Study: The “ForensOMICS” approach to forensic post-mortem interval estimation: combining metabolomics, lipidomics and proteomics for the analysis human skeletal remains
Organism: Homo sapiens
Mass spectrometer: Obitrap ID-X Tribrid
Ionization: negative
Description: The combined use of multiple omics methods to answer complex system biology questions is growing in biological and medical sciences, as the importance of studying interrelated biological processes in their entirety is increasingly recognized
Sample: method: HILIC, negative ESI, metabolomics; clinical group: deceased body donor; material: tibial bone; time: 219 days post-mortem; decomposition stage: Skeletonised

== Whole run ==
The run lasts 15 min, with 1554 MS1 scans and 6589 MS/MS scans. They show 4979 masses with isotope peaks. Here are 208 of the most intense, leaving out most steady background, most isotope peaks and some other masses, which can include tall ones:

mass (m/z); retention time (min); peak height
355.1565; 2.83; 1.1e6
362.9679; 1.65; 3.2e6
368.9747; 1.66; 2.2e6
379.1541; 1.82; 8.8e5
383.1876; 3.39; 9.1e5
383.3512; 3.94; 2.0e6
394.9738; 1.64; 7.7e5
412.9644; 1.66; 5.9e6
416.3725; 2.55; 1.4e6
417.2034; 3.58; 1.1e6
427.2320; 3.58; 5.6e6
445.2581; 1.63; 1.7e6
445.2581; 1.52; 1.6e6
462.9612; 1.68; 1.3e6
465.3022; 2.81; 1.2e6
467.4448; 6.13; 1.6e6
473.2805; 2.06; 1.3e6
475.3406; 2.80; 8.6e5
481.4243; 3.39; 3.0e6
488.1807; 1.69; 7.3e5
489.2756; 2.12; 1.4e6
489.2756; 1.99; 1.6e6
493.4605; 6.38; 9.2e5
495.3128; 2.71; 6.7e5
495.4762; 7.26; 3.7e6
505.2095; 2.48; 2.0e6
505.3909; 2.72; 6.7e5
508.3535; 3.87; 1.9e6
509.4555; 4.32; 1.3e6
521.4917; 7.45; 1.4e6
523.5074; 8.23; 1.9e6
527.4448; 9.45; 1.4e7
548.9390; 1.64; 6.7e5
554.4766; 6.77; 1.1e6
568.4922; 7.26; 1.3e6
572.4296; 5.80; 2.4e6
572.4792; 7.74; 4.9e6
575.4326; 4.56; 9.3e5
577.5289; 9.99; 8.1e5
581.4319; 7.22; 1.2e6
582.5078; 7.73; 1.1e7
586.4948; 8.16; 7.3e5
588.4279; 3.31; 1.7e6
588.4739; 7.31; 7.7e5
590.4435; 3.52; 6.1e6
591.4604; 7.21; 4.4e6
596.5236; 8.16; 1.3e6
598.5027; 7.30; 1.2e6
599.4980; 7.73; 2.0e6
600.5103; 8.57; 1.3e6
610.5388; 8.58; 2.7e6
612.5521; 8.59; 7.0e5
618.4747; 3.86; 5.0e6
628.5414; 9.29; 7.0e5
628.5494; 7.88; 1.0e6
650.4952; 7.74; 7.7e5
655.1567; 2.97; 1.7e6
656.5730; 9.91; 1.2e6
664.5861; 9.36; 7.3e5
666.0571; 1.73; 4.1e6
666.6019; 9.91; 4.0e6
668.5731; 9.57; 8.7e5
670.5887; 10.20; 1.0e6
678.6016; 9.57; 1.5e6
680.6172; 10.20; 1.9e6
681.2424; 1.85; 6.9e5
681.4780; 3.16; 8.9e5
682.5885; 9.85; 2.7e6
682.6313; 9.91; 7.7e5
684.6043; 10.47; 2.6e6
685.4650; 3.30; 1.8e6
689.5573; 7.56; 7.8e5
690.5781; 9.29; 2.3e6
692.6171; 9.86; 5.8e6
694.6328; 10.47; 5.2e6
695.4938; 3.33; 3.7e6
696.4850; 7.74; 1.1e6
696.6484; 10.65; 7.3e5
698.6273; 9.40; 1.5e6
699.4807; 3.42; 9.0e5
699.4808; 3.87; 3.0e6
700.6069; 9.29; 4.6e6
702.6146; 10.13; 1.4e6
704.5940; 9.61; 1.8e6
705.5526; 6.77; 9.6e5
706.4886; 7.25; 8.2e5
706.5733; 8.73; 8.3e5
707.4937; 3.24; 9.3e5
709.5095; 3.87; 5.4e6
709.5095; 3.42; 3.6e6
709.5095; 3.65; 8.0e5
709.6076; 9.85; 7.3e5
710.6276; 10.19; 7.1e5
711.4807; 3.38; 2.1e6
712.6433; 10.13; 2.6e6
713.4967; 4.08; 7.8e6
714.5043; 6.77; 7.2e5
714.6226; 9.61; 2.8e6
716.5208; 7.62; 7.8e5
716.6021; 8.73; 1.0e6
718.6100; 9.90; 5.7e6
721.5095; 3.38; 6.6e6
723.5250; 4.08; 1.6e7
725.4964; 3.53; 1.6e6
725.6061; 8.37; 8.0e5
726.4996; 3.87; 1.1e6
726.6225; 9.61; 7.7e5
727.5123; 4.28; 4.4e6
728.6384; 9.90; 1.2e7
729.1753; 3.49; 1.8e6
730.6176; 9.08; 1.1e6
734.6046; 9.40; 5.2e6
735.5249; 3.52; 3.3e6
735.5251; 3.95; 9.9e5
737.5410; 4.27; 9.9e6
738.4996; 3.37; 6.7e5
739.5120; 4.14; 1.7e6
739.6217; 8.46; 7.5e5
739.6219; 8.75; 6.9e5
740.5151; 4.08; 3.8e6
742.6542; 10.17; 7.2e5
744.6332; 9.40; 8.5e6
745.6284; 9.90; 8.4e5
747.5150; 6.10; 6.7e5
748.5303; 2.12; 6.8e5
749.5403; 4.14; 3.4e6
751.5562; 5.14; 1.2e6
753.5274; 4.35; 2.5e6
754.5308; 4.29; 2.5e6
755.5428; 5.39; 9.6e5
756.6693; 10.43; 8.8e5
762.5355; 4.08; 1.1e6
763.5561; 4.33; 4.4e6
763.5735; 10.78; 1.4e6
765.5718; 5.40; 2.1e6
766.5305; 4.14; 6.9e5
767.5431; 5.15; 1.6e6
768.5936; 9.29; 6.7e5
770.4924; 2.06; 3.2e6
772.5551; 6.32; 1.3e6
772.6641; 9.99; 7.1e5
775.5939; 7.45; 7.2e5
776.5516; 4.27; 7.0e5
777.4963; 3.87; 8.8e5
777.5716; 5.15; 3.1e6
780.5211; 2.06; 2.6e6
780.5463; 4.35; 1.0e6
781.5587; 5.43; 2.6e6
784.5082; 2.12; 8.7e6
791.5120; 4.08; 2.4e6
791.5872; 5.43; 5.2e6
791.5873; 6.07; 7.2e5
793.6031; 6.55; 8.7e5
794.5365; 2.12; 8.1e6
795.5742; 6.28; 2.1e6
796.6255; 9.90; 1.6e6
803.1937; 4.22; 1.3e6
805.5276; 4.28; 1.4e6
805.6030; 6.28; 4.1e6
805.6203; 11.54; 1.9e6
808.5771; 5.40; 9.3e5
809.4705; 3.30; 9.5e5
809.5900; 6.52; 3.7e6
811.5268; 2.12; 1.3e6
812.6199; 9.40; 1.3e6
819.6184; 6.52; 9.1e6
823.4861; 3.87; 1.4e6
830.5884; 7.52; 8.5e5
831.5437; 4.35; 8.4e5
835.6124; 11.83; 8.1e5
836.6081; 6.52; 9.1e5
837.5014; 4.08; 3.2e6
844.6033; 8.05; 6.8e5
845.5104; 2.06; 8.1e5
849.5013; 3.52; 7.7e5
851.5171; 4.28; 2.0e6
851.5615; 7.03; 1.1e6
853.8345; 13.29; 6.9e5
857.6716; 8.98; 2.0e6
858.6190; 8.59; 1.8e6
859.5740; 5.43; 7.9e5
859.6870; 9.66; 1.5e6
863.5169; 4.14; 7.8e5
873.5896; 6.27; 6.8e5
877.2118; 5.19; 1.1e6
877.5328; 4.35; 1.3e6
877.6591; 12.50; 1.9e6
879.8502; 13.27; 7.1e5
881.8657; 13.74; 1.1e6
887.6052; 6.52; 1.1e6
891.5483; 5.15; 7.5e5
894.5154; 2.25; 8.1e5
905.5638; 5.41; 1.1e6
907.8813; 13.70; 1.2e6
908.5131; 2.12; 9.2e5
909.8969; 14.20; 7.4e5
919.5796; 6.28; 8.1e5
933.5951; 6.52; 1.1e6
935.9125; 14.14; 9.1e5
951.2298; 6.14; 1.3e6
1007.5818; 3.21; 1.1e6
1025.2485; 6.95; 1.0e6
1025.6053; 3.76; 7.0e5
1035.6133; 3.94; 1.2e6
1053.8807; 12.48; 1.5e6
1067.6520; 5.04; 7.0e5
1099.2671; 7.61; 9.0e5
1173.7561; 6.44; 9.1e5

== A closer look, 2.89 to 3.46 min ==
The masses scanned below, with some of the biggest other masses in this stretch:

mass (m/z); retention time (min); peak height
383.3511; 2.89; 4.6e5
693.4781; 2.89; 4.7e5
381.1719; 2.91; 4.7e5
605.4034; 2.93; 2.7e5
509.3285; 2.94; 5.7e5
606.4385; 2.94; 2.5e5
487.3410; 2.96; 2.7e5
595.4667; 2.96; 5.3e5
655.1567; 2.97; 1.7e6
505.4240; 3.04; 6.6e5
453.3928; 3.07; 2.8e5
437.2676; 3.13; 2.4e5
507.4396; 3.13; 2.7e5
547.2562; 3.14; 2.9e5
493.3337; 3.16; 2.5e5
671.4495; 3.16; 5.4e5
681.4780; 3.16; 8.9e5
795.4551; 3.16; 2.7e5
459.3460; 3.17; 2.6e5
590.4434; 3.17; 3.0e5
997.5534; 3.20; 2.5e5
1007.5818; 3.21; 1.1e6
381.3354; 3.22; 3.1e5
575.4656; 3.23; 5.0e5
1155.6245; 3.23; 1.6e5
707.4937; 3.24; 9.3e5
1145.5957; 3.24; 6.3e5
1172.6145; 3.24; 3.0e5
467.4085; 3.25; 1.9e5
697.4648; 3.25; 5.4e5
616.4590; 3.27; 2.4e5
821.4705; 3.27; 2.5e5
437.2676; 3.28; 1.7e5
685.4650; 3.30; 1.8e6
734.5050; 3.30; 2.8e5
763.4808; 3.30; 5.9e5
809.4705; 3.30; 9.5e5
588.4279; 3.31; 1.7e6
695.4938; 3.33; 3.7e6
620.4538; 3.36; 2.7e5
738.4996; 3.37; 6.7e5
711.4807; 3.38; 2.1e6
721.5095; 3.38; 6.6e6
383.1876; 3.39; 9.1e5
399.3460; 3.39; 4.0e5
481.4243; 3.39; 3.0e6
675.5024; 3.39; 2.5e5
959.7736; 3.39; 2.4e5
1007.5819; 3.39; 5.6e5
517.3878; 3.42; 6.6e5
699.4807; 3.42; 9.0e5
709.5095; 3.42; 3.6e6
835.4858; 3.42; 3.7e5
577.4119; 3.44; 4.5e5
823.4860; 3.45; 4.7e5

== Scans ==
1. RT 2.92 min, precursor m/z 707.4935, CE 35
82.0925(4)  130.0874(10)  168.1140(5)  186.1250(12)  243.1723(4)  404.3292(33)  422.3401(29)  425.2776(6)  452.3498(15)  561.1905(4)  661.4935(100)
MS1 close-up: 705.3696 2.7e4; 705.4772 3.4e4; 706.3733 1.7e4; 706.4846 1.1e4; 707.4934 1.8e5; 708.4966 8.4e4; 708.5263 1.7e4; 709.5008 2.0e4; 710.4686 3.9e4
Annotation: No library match. Formula candidates: C38H67N4O8- 0.09; C36H72N2O9P- 0.08.

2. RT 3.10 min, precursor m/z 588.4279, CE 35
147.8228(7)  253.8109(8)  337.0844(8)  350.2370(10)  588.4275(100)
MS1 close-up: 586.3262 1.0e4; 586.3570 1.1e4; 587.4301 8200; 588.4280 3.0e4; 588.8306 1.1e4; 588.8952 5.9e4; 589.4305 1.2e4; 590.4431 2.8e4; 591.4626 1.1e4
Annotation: Composition C32H62NO6S-; not identified further. This scan alone may not settle the call. The spectrum may be mixed.

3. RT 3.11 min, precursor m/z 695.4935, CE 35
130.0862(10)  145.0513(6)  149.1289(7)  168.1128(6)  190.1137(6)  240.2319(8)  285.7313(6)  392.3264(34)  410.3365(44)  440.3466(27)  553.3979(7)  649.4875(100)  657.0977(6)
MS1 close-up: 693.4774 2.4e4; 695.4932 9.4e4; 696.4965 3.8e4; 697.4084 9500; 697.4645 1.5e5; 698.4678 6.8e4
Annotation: Best ion formula, uncertain: C37H67N4O8-. This scan alone may not settle the call.
Peak formulas, by exact mass:
130.0862 C6H12NO2-
149.1289 C6H17N2O2-
168.1128 C8H14N3O-
240.2319 C15H30NO-
392.3264 C23H42N3O2-
410.3365 C23H44N3O3-
440.3466 C24H46N3O4-
649.4875 C36H65N4O6- (loss of CH2O2)

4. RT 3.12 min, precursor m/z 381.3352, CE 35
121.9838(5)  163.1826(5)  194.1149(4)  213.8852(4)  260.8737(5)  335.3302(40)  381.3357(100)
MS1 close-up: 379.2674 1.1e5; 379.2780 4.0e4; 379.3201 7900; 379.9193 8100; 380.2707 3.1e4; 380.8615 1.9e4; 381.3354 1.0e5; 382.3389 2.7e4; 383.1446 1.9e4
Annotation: Best ion formula, uncertain: C24H45O3-.
Peak formulas, by exact mass:
335.3302 C23H43O- (loss of CH2O2)
381.3357 precursor

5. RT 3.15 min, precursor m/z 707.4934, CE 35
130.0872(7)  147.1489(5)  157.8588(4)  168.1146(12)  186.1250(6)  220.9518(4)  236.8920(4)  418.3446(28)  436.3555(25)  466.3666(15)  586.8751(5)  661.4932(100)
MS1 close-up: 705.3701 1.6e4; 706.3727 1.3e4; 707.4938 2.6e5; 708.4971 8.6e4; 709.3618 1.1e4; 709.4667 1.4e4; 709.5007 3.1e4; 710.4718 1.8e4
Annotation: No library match. Formula candidates: C36H72N2O9P- 0.09.

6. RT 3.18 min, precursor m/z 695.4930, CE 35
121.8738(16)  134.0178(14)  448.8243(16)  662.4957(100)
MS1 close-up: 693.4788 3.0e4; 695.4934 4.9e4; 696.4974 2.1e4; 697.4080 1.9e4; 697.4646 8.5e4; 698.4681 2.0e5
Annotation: Best ion formula, uncertain: C37H67N4O8-. This scan alone may not settle the call.

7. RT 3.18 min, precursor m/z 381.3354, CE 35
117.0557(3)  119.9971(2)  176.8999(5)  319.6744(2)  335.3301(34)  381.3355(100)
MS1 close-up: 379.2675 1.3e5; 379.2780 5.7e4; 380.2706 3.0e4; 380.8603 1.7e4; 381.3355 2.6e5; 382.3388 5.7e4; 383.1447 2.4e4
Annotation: Best ion formula, uncertain: C24H45O3-.
Peak formulas, by exact mass:
117.0557 C5H9O3-
335.3301 C23H43O- (loss of CH2O2)
381.3355 precursor

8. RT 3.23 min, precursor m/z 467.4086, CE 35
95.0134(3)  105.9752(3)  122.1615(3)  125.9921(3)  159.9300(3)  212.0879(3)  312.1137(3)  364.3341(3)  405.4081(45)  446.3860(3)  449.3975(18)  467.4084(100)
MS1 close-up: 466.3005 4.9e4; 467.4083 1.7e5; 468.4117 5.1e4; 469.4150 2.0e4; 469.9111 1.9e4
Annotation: Best ion formula, uncertain: C29H55O4-.
Ranked candidates for C29H56O4 [M-H]-:
2,2,3,3-tetramethylpentacosanedioic acid, CC(C)(CCCCCCCCCCCCCCCCCCCCCC(=O)O)C(C)(C)C(=O)O: 0.08
nonacosanedioic acid, O=C(O)CCCCCCCCCCCCCCCCCCCCCCCCCCCC(=O)O: 0.04
2,3-bis(3-methylbutyl)-2-propan-2-ylhexadecanedioic acid, CC(C)CCC(CCCCCCCCCCCCC(=O)O)C(CCC(C)C)(C(=O)O)C(C)C: 0.04
other: 0.84
Peak formulas, by exact mass:
95.0134 C5H3O2-
405.4081 C28H53O- (loss of CH2O3)
449.3975 C29H53O3- (loss of H2O)
467.4084 precursor

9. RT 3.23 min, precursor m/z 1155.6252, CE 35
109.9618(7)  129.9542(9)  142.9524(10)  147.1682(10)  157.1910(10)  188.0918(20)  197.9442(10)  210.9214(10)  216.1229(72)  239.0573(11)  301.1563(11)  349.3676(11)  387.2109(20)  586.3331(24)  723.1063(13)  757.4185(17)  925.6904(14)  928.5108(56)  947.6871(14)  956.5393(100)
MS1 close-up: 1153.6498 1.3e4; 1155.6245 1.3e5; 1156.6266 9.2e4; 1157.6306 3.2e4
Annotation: Tentative: valinomycin (C54H90N6O18, [M+HCOO]-), CC1OC(=O)C(C(C)C)N=C(O)C(C(C)C)OC(=O)C(C(C)C)N=C(O)C(C)OC(=O)C(C(C)C)N=C(O)C(C(C)C)OC(=O)C(C(C)C)N=C(O)C(C)OC(=O)C(C(C)C)N=C(O)C(C(C)C)OC(=O)C(C(C)C)N=C1O, or a close isomer.

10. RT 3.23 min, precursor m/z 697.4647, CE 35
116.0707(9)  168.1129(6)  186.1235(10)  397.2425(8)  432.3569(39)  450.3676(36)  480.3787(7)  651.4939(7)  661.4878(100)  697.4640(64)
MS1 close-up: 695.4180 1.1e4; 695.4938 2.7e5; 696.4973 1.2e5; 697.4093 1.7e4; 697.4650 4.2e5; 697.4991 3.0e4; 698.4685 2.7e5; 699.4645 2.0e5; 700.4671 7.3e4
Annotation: Best ion formula, uncertain: C37H66ClN4O6-.
Peak formulas, by exact mass:
116.0707 C5H10NO2-
168.1129 C8H14N3O-
186.1235 C8H16N3O2-
661.4878 C37H65N4O6- (loss of HCl)
697.4640 precursor

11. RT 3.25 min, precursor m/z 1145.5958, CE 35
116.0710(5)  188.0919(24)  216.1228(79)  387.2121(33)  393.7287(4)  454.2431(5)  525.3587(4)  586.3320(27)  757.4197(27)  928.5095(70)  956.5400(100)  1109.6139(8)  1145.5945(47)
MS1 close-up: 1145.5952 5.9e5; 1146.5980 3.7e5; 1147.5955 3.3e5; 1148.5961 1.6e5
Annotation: Elutes with scan 9, and the two masses fit one molecule, C54H90N6O18, as [M+HCOO]- there and [M+Cl]- here. So this ion is probably C54H90ClN6O18-.
Ranked candidates for C54H90N6O18 [M+Cl]-:
valinomycin, CC1OC(=O)C(C(C)C)N=C(O)C(C(C)C)OC(=O)C(C(C)C)N=C(O)C(C)OC(=O)C(C(C)C)N=C(O)C(C(C)C)OC(=O)C(C(C)C)N=C(O)C(C)OC(=O)C(C(C)C)N=C(O)C(C(C)C)OC(=O)C(C(C)C)N=C1O: 0.34
CC1NC(=O)C(C(C)C)OC(=O)C(C(C)C)NC(=O)C(C(C)C)OC(=O)C(C)NC(=O)C(C(C)C)OC(=O)C(C(C)C)NC(=O)C(C(C)C)OC(=O)C(C)NC(=O)C(C(C)C)OC(=O)C(C(C)C)NC(=O)C(C(C)C)OC1=O (in silico): 0.09
CC1OC(=O)C(C(C)C)NC(=O)C(C(C)C)NC(=O)C(C(C)C)OC(=O)C(C)OC(=O)C(C(C)C)NC(=O)C(C(C)C)OC(=O)C(C(C)C)NC(=O)C(C)OC(=O)C(C(C)C)NC(=O)C(C(C)C)OC(=O)C(C(C)C)NC1=O: 0.08
other: 0.49
Peak formulas, by exact mass:
116.0710 C5H10NO2-
1109.6139 C54H89N6O18- (loss of HCl)
1145.5945 precursor

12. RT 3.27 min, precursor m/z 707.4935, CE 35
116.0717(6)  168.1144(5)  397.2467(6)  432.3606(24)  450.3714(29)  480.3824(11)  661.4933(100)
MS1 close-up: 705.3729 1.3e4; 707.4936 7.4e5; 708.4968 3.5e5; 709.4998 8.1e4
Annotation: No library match. Formula candidates: C38H67N4O8- 0.09; C36H72N2O9P- 0.08.

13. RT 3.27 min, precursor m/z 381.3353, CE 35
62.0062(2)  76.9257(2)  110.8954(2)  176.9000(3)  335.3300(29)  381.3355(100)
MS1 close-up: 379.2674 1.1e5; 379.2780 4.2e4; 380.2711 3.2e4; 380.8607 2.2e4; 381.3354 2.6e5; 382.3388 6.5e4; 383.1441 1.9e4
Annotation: Best ion formula, uncertain: C24H45O3-.
Peak formulas, by exact mass:
335.3300 C23H43O- (loss of CH2O2)
381.3355 precursor

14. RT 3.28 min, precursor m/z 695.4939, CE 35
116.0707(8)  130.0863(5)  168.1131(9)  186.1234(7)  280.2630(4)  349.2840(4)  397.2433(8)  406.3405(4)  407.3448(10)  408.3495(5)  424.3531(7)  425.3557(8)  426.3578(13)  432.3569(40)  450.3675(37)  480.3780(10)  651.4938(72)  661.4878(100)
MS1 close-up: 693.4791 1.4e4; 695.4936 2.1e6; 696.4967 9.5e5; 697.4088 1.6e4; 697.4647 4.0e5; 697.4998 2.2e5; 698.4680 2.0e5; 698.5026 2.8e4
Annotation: Best ion formula, uncertain: C37H67N4O8-. This scan alone may not settle the call.

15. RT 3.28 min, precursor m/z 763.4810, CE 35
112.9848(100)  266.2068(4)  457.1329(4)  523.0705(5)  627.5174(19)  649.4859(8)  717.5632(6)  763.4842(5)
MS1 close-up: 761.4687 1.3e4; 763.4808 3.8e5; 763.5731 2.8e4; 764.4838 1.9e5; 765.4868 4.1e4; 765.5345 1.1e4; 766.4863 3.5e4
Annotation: Comes out with scan 3, and together they fit one molecule, C36H66N4O6, as [M+HCOO]- there and [M+HCOO+HCOONa]- here. That would make the ion C38H68N4NaO10-.
Peak formulas, by exact mass:
112.9848 C2H2NaO4-
763.4842 precursor

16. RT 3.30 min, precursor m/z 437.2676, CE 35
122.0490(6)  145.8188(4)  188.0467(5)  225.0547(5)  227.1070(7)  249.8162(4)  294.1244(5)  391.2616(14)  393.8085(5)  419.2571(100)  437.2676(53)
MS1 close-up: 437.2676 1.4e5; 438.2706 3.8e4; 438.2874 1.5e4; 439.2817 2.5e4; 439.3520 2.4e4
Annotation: Best ion formula, uncertain: C28H37O4-.
Peak formulas, by exact mass:
225.0547 C14H9O3-
227.1070 C15H15O2-
391.2616 C27H35O2- (loss of CH2O2)
419.2571 C28H35O3- (loss of H2O)
437.2676 precursor

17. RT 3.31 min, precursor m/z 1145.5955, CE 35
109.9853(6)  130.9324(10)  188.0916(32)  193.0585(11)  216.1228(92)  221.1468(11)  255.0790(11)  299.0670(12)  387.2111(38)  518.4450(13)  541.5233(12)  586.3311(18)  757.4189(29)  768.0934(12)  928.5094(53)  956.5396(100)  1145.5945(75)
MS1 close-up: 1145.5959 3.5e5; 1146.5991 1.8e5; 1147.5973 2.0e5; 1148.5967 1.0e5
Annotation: Appears at about the same time as scan 9, and together they fit one molecule, C54H90N6O18, as [M+HCOO]- there and [M+Cl]- here. That would make the ion C54H90ClN6O18-.
Ranked candidates for C54H90N6O18 [M+Cl]-:
valinomycin, CC1OC(=O)C(C(C)C)N=C(O)C(C(C)C)OC(=O)C(C(C)C)N=C(O)C(C)OC(=O)C(C(C)C)N=C(O)C(C(C)C)OC(=O)C(C(C)C)N=C(O)C(C)OC(=O)C(C(C)C)N=C(O)C(C(C)C)OC(=O)C(C(C)C)N=C1O: 0.34
CC1NC(=O)C(C(C)C)OC(=O)C(C(C)C)NC(=O)C(C(C)C)OC(=O)C(C)NC(=O)C(C(C)C)OC(=O)C(C(C)C)NC(=O)C(C(C)C)OC(=O)C(C)NC(=O)C(C(C)C)OC(=O)C(C(C)C)NC(=O)C(C(C)C)OC1=O (in silico): 0.09
CC1OC(=O)C(C(C)C)NC(=O)C(C(C)C)NC(=O)C(C(C)C)OC(=O)C(C)OC(=O)C(C(C)C)NC(=O)C(C(C)C)OC(=O)C(C(C)C)NC(=O)C(C)OC(=O)C(C(C)C)NC(=O)C(C(C)C)OC(=O)C(C(C)C)NC1=O: 0.08
other: 0.49

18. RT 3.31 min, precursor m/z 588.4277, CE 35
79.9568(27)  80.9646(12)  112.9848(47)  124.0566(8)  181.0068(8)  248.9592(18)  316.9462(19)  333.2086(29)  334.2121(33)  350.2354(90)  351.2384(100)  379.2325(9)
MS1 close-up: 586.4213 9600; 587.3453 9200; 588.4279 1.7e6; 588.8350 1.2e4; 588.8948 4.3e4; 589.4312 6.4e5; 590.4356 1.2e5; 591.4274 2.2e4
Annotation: Best ion formula, uncertain: C32H62NO6S-. Much of the strong signal is not assigned to this ion.

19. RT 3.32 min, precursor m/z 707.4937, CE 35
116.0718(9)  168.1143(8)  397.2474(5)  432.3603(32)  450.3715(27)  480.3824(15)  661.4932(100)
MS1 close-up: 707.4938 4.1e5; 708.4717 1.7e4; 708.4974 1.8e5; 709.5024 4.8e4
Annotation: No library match. Formula candidates: C38H67N4O8- 0.11; C36H72N2O9P- 0.10.

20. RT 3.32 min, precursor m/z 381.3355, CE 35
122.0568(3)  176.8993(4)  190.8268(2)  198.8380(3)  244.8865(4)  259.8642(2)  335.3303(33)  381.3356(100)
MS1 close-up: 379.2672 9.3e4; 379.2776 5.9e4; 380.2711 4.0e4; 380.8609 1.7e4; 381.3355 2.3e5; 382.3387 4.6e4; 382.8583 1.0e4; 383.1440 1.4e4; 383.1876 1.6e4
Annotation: Best ion formula, uncertain: C24H45O3-. This scan alone may not settle the call.
Peak formulas, by exact mass:
335.3303 C23H43O- (loss of CH2O2)
381.3356 precursor

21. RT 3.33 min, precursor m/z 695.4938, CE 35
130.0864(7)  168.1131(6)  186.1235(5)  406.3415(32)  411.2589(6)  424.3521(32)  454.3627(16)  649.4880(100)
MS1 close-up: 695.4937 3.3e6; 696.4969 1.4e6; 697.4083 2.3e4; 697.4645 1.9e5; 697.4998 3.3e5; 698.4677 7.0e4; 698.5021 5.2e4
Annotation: Composition C37H67N4O8-; not identified further.
Peak formulas, by exact mass:
130.0864 C6H12NO2-
168.1131 C8H14N3O-
186.1235 C8H16N3O2-
406.3415 C24H44N3O2-
411.2589 C20H35N4O5-
424.3521 C24H46N3O3-
454.3627 C25H48N3O4-
649.4880 C36H65N4O6- (loss of CH2O2)

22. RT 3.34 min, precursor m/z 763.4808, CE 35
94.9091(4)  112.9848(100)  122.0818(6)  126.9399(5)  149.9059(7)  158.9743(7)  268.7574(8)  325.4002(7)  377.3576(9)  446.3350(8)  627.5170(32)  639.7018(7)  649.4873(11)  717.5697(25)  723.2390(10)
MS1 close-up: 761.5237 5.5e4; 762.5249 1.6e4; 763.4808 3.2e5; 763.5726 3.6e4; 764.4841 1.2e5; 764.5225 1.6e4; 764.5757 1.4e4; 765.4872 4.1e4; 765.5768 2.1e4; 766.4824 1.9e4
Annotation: This mass peaks at the same time as that of scan 3, and the two masses fit one molecule, C36H66N4O6, as [M+HCOO]- there and [M+HCOO+HCOONa]- here. That would make the ion C38H68N4NaO10-.
Peak formulas, by exact mass:
112.9848 C2H2NaO4-
122.0818 C4H12NO3-
377.3576 C21H46N4Na-

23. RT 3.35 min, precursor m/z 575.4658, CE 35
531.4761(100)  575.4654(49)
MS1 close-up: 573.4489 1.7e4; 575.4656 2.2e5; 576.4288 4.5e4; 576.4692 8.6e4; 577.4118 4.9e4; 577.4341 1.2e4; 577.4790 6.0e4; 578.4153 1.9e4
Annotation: Best ion formula, uncertain: C36H63O5-.
Peak formulas, by exact mass:
531.4761 C35H63O3- (loss of CO2)
575.4654 precursor

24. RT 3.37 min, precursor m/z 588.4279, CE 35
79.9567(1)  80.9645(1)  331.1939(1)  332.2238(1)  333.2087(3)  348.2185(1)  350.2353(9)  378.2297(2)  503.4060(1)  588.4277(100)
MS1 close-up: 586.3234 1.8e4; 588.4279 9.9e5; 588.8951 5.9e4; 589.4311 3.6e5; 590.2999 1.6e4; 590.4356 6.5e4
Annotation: C32H62NO6S-; most likely C32H63NO6S as [M-H]-. No structure assigned. Likely class: Fatty Acyls.
Peak formulas, by exact mass:
80.9645 HO3S-
331.1939 C17H31O4S-
332.2238 C17H34NO3S-
333.2087 C17H33O4S-
348.2185 C17H34NO4S-
350.2353 C17H36NO4S-
378.2297 C18H36NO5S-
503.4060 C32H55O4-
588.4277 precursor

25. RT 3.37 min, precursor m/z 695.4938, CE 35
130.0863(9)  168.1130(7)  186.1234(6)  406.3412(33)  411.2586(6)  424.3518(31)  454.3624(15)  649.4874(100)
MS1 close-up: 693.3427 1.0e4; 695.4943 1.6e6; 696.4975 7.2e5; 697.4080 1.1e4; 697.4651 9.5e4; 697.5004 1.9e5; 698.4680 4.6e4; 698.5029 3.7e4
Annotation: Composition C37H67N4O8-; not identified further.
Peak formulas, by exact mass:
130.0863 C6H12NO2-
168.1130 C8H14N3O-
186.1234 C8H16N3O2-
406.3412 C24H44N3O2-
411.2586 C20H35N4O5-
424.3518 C24H46N3O3-
454.3624 C25H48N3O4-
649.4874 C36H65N4O6- (loss of CH2O2)

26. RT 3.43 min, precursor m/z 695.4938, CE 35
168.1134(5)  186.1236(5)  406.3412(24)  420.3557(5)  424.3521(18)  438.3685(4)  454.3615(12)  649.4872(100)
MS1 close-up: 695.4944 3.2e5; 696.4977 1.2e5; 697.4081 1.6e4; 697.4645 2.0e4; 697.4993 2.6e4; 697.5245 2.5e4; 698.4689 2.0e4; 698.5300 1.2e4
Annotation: Composition C37H67N4O8-; not identified further.
Peak formulas, by exact mass:
168.1134 C8H14N3O-
186.1236 C8H16N3O2-
406.3412 C24H44N3O2-
420.3557 C25H46N3O2-
424.3521 C24H46N3O3-
454.3615 C25H48N3O4-
649.4872 C36H65N4O6- (loss of CH2O2)

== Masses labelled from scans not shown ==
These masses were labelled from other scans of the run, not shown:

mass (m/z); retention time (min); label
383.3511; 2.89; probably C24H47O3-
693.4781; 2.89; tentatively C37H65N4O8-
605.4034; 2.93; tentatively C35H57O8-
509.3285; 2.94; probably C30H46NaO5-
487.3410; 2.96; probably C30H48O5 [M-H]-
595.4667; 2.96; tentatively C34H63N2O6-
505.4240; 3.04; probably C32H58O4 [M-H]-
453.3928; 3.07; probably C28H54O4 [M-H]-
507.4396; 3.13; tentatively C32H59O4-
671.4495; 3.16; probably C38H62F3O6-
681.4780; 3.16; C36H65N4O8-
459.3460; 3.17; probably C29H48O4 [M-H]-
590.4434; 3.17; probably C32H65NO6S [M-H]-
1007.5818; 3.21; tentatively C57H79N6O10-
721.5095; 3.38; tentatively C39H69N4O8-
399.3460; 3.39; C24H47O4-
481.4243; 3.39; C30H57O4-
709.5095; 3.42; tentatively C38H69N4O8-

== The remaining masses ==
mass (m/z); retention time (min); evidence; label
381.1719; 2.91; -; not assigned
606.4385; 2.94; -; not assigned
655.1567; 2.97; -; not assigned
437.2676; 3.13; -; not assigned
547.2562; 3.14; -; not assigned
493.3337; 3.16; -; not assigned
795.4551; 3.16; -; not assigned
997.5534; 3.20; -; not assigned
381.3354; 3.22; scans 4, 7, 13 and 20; tentatively C24H45O3-
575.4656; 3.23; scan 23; tentatively C36H63O5-
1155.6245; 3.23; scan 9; tentatively valinomycin or an isomer, C54H90N6O18 [M+HCOO]-
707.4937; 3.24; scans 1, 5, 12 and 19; not assigned
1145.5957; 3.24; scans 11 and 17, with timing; probably [M+Cl]- of the molecule that gives 1155.6245 (tentatively valinomycin or an isomer)
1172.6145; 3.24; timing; probably [M+NO3]- of the molecule that gives 1155.6245 (tentatively valinomycin or an isomer)
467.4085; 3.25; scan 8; tentatively C29H55O4-
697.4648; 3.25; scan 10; tentatively C37H66ClN4O6-
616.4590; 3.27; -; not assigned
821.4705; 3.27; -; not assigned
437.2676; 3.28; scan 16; tentatively C28H37O4-
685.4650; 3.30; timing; probably [M+Cl]- of the molecule that gives 695.4938 (tentatively C36H66N4O6)
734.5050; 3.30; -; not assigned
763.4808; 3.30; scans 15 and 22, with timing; probably [M+HCOO+HCOONa]- of the molecule that gives 695.4938 (tentatively C36H66N4O6)
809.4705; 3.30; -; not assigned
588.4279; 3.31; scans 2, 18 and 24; probably C32H63NO6S [M-H]-
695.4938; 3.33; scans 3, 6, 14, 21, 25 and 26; tentatively C37H67N4O8-, which with 685.4650 and 763.4808 fits [M+HCOO]- of C36H66N4O6
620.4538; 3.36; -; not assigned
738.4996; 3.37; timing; probably [M+NO3]- of the molecule that gives 721.5095 (tentatively C38H68N4O6)
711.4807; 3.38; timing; probably [M+Cl]- of the molecule that gives 721.5095 (tentatively C38H68N4O6)
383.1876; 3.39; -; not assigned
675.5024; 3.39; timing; probably [M-H]- of the molecule that gives 721.5095 (tentatively C38H68N4O6)
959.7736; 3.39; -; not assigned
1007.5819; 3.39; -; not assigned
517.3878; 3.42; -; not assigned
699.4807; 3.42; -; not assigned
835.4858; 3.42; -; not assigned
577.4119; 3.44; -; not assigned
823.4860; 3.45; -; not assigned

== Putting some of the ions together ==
- At 3.23 min, 3 masses probably come from one molecule, tentatively valinomycin or an isomer (C54H90N6O18): 1155.6245 [M+HCOO]-, 1145.5957 [M+Cl]- and 1172.6145 [M+NO3]-.
- At 3.33 min, 3 masses probably come from one molecule, C36H66N4O6: 695.4938 [M+HCOO]-, 685.4650 [M+Cl]- and 763.4808 [M+HCOO+HCOONa]-.
- At 3.38 min, 4 masses probably come from one molecule, C38H68N4O6: 721.5095 [M+HCOO]-, 675.5024 [M-H]-, 711.4807 [M+Cl]- and 738.4996 [M+NO3]-.